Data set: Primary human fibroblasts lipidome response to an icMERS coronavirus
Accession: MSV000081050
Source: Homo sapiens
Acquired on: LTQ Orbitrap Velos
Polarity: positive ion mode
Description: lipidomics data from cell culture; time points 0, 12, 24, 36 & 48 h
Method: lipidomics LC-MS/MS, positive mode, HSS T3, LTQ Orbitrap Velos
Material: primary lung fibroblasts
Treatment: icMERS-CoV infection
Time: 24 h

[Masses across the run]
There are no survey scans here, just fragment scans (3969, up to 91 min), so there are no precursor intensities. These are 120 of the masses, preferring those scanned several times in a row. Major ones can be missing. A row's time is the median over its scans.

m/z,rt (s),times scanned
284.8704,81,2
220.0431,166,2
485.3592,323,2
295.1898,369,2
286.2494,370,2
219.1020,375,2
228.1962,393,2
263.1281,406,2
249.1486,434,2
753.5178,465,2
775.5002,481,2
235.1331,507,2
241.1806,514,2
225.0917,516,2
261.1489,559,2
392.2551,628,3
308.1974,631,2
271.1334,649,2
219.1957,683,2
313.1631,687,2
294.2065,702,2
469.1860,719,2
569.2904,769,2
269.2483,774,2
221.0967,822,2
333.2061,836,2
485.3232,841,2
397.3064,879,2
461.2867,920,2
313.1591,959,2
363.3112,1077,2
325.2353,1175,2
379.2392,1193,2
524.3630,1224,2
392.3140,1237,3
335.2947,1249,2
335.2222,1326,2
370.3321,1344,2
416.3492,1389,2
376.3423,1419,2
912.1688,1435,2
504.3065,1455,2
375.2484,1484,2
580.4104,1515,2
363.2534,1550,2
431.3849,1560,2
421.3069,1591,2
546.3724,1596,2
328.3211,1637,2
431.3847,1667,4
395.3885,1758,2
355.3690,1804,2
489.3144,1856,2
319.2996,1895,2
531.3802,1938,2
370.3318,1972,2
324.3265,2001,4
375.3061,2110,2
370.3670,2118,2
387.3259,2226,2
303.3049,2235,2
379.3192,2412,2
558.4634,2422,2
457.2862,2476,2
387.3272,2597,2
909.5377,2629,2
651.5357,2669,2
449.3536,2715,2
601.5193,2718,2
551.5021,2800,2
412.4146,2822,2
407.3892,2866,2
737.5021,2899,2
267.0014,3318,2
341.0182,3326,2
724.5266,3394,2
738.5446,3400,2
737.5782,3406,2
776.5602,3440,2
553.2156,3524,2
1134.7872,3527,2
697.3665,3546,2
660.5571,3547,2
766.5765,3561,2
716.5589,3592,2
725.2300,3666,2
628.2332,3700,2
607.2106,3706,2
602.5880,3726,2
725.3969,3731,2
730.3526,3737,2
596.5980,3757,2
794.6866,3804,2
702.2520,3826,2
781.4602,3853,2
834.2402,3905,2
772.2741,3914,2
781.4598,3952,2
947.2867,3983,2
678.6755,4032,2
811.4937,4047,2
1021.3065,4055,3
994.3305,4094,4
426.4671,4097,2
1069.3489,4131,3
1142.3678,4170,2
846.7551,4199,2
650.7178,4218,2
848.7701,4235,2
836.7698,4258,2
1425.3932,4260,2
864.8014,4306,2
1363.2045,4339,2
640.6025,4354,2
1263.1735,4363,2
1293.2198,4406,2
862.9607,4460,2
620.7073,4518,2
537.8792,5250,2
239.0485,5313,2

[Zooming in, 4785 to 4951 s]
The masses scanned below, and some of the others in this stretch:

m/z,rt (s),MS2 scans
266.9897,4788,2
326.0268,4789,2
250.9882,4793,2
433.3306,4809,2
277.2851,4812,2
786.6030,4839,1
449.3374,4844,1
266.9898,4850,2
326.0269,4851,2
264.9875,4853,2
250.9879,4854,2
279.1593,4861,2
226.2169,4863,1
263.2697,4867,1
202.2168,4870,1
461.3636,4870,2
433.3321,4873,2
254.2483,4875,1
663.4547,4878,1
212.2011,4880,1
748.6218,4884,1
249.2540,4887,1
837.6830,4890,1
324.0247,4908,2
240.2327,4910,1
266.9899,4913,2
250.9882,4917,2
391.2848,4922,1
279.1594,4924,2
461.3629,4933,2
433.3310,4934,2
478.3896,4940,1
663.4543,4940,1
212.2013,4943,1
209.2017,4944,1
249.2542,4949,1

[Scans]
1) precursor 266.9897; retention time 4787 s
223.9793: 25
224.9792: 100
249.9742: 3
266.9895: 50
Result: Likely inorganic or metal-containing ion.

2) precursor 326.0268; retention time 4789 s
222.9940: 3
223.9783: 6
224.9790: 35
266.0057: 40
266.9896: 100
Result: Precursor loses C2H4O2 to 266.0057. Ranked ion formulas (unconfirmed): C12H12N3O4S2+ 0.77. Top candidate: [M+H]+ of C12H11N3O4S2. If C12H12N3O4S2+: peaks explained: 266.9896 C10H7N2O3S2+, 266.0057 C10H8N3O2S2+, 224.9790 C8H5N2O2S2+, 223.9783 C4H6N3O4S2+.

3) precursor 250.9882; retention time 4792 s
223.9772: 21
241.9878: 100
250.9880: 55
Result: Likely inorganic or metal-containing ion.

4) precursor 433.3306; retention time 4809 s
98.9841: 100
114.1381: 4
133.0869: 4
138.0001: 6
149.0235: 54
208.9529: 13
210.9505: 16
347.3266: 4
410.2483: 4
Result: Best ion formula, uncertain: C27H45O4+. Much of the strong signal is not assigned to this ion.

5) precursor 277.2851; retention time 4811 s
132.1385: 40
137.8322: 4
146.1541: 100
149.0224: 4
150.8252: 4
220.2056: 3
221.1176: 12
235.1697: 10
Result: Fragments with one fitting formula: 146.1541 C8H20NO+, 132.1385 C7H18NO+.

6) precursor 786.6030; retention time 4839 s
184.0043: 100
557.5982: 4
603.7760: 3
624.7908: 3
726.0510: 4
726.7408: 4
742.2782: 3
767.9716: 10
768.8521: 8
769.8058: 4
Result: Best ion formula, uncertain: C44H85NO8P+. This scan alone may not settle the call.

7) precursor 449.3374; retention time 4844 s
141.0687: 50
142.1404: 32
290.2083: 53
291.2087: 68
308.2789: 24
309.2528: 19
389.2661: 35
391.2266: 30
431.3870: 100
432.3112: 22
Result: Best ion formula, uncertain: C26H45N2O4+. Much of the strong signal is not assigned to this ion.

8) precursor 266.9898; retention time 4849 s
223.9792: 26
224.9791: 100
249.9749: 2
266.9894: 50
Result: Likely inorganic or metal-containing ion.

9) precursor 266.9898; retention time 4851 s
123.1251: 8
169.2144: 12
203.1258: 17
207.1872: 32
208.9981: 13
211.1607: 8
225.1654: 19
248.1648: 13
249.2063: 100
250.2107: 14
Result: Likely inorganic or metal-containing ion. This scan alone may not settle the call.

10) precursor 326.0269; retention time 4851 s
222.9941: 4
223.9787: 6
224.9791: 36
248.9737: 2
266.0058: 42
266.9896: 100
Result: Precursor loses C2H4O2 to 266.0058. Ranked ion formulas (unconfirmed): C12H12N3O4S2+ 0.81. Top candidate: [M+H]+ of C12H11N3O4S2. If C12H12N3O4S2+: fragment formulas: 266.9896 C10H7N2O3S2+, 266.0058 C10H8N3O2S2+, 224.9791 C8H5N2O2S2+, 223.9787 C4H6N3O4S2+.

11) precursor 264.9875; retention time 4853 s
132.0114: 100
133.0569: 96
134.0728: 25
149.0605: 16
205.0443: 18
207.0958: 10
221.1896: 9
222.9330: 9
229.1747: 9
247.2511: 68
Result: Not annotated.

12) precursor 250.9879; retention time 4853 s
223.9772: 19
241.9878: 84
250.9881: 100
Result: Likely inorganic or metal-containing ion. This scan alone may not settle the call.

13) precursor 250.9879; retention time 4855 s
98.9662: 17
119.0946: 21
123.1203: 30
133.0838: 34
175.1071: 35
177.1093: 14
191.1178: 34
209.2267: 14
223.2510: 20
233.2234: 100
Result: Likely inorganic or metal-containing ion. This scan alone may not settle the call.

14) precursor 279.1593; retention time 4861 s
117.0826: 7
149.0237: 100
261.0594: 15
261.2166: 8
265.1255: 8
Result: Ion C16H23O4+, likely [M+H]+ of C16H22O4; structure open. Class: Benzene and substituted derivatives.
Peak formulas, by exact mass:
149.0237: C8H5O3+ (loss of C8H18O)
Candidates for C16H22O4 [M+H]+, with the chance of each:
28% Octyl hydrogen phthalate, CCCCCCCCOC(=O)c1ccccc1C(=O)O
7% Diisobutyl phthalate, CC(C)COC(=O)c1ccccc1C(=O)OCC(C)C
6% Dibutyl phthalate, CCCCOC(=O)c1ccccc1C(=O)OCCCC
3% 2-Methyl butyl propyl phthalate, CCCOC(=O)c1ccccc1C(=O)OCC(C)CC
56% other

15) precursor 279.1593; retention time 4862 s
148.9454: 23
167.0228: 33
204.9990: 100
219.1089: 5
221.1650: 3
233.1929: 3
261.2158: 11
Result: Composition C16H23O4+; not identified further. This scan alone may not settle the call. Much of the strong signal is not assigned to this ion.

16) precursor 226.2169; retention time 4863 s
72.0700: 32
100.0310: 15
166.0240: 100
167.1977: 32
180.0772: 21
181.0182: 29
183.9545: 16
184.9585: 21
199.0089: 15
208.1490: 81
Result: Not annotated.

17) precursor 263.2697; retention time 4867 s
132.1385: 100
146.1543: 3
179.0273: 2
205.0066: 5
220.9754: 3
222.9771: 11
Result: Best ion formula, uncertain: C14H35N2O2+.
Peak formulas, by exact mass:
132.1385: C7H18NO+ (loss of C7H17NO)

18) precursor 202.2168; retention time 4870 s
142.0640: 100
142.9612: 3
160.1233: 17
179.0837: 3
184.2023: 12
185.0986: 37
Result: Best ion formula, uncertain: C12H28NO+. Much of the strong signal is not assigned to this ion.

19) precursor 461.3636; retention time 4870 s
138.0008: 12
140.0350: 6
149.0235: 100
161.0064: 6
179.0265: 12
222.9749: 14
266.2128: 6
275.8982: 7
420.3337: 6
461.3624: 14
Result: Best ion formula, uncertain: C29H49O4+. Another ion of the same compound would help confirm this.
Peak formulas, by exact mass:
461.3624: C29H49O4+ (precursor)
149.0235: C8H5O3+

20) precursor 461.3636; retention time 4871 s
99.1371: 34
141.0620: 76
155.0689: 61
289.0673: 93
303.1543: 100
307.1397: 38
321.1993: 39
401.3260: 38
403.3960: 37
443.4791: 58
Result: Best ion formula, uncertain: C29H49O4+. This scan alone may not settle the call. Much of the strong signal is not assigned to this ion.

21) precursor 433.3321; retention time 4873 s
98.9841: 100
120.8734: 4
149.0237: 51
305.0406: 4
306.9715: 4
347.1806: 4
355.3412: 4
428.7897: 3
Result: Best ion formula, uncertain: C27H45O4+. Much of the strong signal is not assigned to this ion.

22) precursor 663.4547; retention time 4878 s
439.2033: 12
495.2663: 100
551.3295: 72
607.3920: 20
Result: [M+H]+ of C42H63O4P, probably Tris(2,4-di-tert-butylphenyl)phosphate, CC(C)(C)c1ccc(OP(=O)(Oc2ccc(C(C)(C)C)cc2C(C)(C)C)Oc2ccc(C(C)(C)C)cc2C(C)(C)C)c(C(C)(C)C)c1. Class: Organic phosphoric acids and derivatives.
Peak formulas, by exact mass:
607.3920: C38H56O4P+ (loss of C4H8)
551.3295: C34H48O4P+ (loss of C8H16)
495.2663: C30H40O4P+ (loss of C12H24)
439.2033: C26H32O4P+
Candidates for C42H63O4P [M+H]+, with the chance of each:
80% Tris(2,4-di-tert-butylphenyl)phosphate, CC(C)(C)c1ccc(OP(=O)(Oc2ccc(C(C)(C)C)cc2C(C)(C)C)Oc2ccc(C(C)(C)C)cc2C(C)(C)C)c(C(C)(C)C)c1
4% tris(3,5-ditert-butylphenyl) phosphate, CC(C)(C)c1cc(OP(=O)(Oc2cc(C(C)(C)C)cc(C(C)(C)C)c2)Oc2cc(C(C)(C)C)cc(C(C)(C)C)c2)cc(C(C)(C)C)c1
16% other

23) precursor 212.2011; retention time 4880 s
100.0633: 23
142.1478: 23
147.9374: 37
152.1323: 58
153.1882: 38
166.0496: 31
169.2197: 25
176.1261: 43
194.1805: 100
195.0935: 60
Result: Best ion formula, uncertain: C13H26NO+. This scan alone may not settle the call. Much of the strong signal is not assigned to this ion.

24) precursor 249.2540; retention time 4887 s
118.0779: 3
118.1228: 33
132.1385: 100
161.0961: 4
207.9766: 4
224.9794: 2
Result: Fragments with one fitting formula: 132.1385 C7H18NO+, 118.1228 C6H16NO+.

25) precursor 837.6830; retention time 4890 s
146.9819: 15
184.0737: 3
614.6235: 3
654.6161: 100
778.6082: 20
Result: Likely the lipid SM 42:1;O2 (C47H95N2O6P, [M+Na]+).
Peak formulas, by exact mass:
778.6082: C44H86NNaO6P+ (loss of C3H9N)
146.9819: C2H5NaO4P+

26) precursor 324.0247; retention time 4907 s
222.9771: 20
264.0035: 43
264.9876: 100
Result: Precursor loses C2H4O2 to 264.0035. Ranked ion formulas (unconfirmed): C8H16KNO8P+ 0.13.

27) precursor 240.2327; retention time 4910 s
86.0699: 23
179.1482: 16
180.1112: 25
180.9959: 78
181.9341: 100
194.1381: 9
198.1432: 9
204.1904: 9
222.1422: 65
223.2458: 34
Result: Best ion formula, uncertain: C15H30NO+. This scan alone may not settle the call. Much of the strong signal is not assigned to this ion.

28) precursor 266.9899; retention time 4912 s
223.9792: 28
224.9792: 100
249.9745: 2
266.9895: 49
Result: Likely inorganic or metal-containing ion.

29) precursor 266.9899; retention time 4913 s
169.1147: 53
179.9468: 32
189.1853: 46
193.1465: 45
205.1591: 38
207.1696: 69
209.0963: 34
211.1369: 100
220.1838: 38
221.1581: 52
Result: Likely inorganic or metal-containing ion. This scan alone may not settle the call.

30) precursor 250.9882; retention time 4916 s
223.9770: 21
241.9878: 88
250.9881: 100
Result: Likely inorganic or metal-containing ion.

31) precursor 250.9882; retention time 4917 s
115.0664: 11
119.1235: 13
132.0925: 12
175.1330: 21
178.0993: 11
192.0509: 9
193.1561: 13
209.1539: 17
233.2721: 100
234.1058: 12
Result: Likely inorganic or metal-containing ion. This scan alone may not settle the call.

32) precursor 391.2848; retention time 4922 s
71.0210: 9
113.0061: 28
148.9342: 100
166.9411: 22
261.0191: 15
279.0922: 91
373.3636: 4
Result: Best ion formula, uncertain: C24H39O4+. This scan alone may not settle the call. Much of the strong signal is not assigned to this ion.

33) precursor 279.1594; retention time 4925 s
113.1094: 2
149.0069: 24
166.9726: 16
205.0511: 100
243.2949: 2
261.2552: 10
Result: Composition C16H23O4+; not identified further. This scan alone may not settle the call. Much of the strong signal is not assigned to this ion.

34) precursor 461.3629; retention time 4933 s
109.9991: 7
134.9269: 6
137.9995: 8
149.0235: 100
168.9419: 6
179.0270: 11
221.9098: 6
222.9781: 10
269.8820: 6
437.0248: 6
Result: Ion C29H49O4+, likely [M+H]+ of C29H48O4; structure open. Class: Benzene and substituted derivatives.
Peak formulas, by exact mass:
149.0235: C8H5O3+
Candidates for C29H48O4 [M+H]+, with the chance of each:
15% 1-O-decyl 2-O-undecyl benzene-1,2-dicarboxylate, CCCCCCCCCCCOC(=O)c1ccccc1C(=O)OCCCCCCCCCC
5% 2-henicosoxycarbonylbenzoic acid, CCCCCCCCCCCCCCCCCCCCCOC(=O)c1ccccc1C(=O)O
4% 1-O-octyl 2-O-tridecyl benzene-1,2-dicarboxylate, CCCCCCCCCCCCCOC(=O)c1ccccc1C(=O)OCCCCCCCC
76% other

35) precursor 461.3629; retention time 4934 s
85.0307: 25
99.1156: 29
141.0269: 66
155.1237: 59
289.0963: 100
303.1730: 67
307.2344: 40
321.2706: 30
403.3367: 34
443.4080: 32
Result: Composition C29H49O4+; not identified further. This scan alone may not settle the call. Much of the strong signal is not assigned to this ion.

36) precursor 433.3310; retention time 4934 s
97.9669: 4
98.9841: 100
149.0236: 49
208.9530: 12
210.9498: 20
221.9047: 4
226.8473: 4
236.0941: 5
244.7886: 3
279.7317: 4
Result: Best ion formula, uncertain: C27H45O4+. Much of the strong signal is not assigned to this ion.

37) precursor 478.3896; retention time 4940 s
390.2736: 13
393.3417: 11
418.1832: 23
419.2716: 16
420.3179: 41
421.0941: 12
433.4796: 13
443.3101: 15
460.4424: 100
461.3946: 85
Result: Best ion formula, uncertain: C29H52NO4+. Much of the strong signal is not assigned to this ion.

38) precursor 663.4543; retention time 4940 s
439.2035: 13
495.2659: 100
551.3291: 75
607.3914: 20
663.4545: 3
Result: [M+H]+ of C42H63O4P, probably Tris(2,4-di-tert-butylphenyl)phosphate, CC(C)(C)c1ccc(OP(=O)(Oc2ccc(C(C)(C)C)cc2C(C)(C)C)Oc2ccc(C(C)(C)C)cc2C(C)(C)C)c(C(C)(C)C)c1. Class: Organic phosphoric acids and derivatives.
Peak formulas, by exact mass:
663.4545: C42H64O4P+ (precursor)
607.3914: C38H56O4P+ (loss of C4H8)
551.3291: C34H48O4P+ (loss of C8H16)
495.2659: C30H40O4P+ (loss of C12H24)
439.2035: C26H32O4P+
Candidates for C42H63O4P [M+H]+, with the chance of each:
80% Tris(2,4-di-tert-butylphenyl)phosphate, CC(C)(C)c1ccc(OP(=O)(Oc2ccc(C(C)(C)C)cc2C(C)(C)C)Oc2ccc(C(C)(C)C)cc2C(C)(C)C)c(C(C)(C)C)c1
4% tris(3,5-ditert-butylphenyl) phosphate, CC(C)(C)c1cc(OP(=O)(Oc2cc(C(C)(C)C)cc(C(C)(C)C)c2)Oc2cc(C(C)(C)C)cc(C(C)(C)C)c2)cc(C(C)(C)C)c1
16% other

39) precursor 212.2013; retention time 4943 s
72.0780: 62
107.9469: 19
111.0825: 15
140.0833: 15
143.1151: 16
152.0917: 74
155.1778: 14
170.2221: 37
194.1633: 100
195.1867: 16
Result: Composition C13H26NO+; not identified further. This scan alone may not settle the call. Much of the strong signal is not assigned to this ion.

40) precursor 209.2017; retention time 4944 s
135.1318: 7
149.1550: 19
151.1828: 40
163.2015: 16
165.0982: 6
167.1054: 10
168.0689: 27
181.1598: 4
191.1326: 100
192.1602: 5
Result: Best ion formula, uncertain: C13H25N2+. This scan alone may not settle the call. Much of the strong signal is not assigned to this ion.

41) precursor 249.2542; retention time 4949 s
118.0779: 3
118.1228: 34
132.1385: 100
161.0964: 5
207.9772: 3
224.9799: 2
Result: Fragments with one fitting formula: 132.1385 C7H18NO+, 118.1228 C6H16NO+.

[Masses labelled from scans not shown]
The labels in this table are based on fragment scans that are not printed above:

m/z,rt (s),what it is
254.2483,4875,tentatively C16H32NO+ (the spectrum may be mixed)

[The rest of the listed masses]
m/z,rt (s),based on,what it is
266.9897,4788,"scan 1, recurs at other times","probably an inorganic or metal-containing ion (perhaps background, or a peak's tail)"
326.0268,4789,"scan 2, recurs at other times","unlabelled (perhaps background, or a peak's tail)"
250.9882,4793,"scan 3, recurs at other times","probably an inorganic or metal-containing ion (perhaps background, or a peak's tail)"
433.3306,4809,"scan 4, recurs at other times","tentatively C27H45O4+ (the spectrum may be mixed) (perhaps background, or a peak's tail)"
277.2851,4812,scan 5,unlabelled
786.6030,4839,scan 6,tentatively C44H85NO8P+
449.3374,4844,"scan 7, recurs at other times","tentatively C26H45N2O4+ (the spectrum may be mixed) (perhaps background, or a peak's tail)"
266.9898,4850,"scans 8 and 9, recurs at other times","probably an inorganic or metal-containing ion (perhaps background, or a peak's tail)"
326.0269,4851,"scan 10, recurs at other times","unlabelled (perhaps background, or a peak's tail)"
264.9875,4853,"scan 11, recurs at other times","unlabelled (perhaps background, or a peak's tail)"
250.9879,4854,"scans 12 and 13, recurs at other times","probably an inorganic or metal-containing ion (perhaps background, or a peak's tail)"
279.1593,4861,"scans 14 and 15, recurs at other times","probably C16H22O4 [M+H]+ (perhaps background, or a peak's tail)"
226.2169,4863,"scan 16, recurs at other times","unlabelled (perhaps background, or a peak's tail)"
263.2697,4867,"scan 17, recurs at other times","tentatively C14H35N2O2+ (perhaps background, or a peak's tail)"
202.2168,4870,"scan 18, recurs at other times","tentatively C12H28NO+ (the spectrum may be mixed) (perhaps background, or a peak's tail)"
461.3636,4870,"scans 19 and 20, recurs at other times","tentatively C29H49O4+ (perhaps background, or a peak's tail)"
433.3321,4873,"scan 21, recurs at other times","tentatively C27H45O4+ (the spectrum may be mixed) (perhaps background, or a peak's tail)"
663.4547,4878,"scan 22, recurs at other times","likely Tris(2,4-di-tert-butylphenyl)phosphate, C42H63O4P [M+H]+, usually a lab contaminant (perhaps background, or a peak's tail)"
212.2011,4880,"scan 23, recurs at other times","tentatively C13H26NO+ (the spectrum may be mixed) (perhaps background, or a peak's tail)"
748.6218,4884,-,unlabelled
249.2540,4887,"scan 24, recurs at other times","unlabelled (perhaps background, or a peak's tail)"
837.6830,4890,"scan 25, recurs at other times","likely SM 42:1;O2, C47H95N2O6P [M+Na]+ (perhaps background, or a peak's tail)"
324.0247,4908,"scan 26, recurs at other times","unlabelled (perhaps background, or a peak's tail)"
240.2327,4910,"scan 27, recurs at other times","tentatively C15H30NO+ (the spectrum may be mixed) (perhaps background, or a peak's tail)"
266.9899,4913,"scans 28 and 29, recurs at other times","probably an inorganic or metal-containing ion (perhaps background, or a peak's tail)"
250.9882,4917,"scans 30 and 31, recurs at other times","probably an inorganic or metal-containing ion (perhaps background, or a peak's tail)"
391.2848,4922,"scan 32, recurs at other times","tentatively C24H39O4+ (the spectrum may be mixed) (perhaps background, or a peak's tail)"
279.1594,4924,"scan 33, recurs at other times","probably C16H23O4+ (the spectrum may be mixed) (perhaps background, or a peak's tail)"
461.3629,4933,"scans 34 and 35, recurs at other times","probably C29H48O4 [M+H]+ (perhaps background, or a peak's tail)"
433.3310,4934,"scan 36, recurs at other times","tentatively C27H45O4+ (the spectrum may be mixed) (perhaps background, or a peak's tail)"
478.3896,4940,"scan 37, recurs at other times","tentatively C29H52NO4+ (the spectrum may be mixed) (perhaps background, or a peak's tail)"
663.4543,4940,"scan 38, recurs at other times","likely Tris(2,4-di-tert-butylphenyl)phosphate, C42H63O4P [M+H]+, usually a lab contaminant (perhaps background, or a peak's tail)"
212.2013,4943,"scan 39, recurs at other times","probably C13H26NO+ (the spectrum may be mixed) (perhaps background, or a peak's tail)"
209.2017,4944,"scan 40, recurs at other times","tentatively C13H25N2+ (the spectrum may be mixed) (perhaps background, or a peak's tail)"
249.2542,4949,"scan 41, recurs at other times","unlabelled (perhaps background, or a peak's tail)"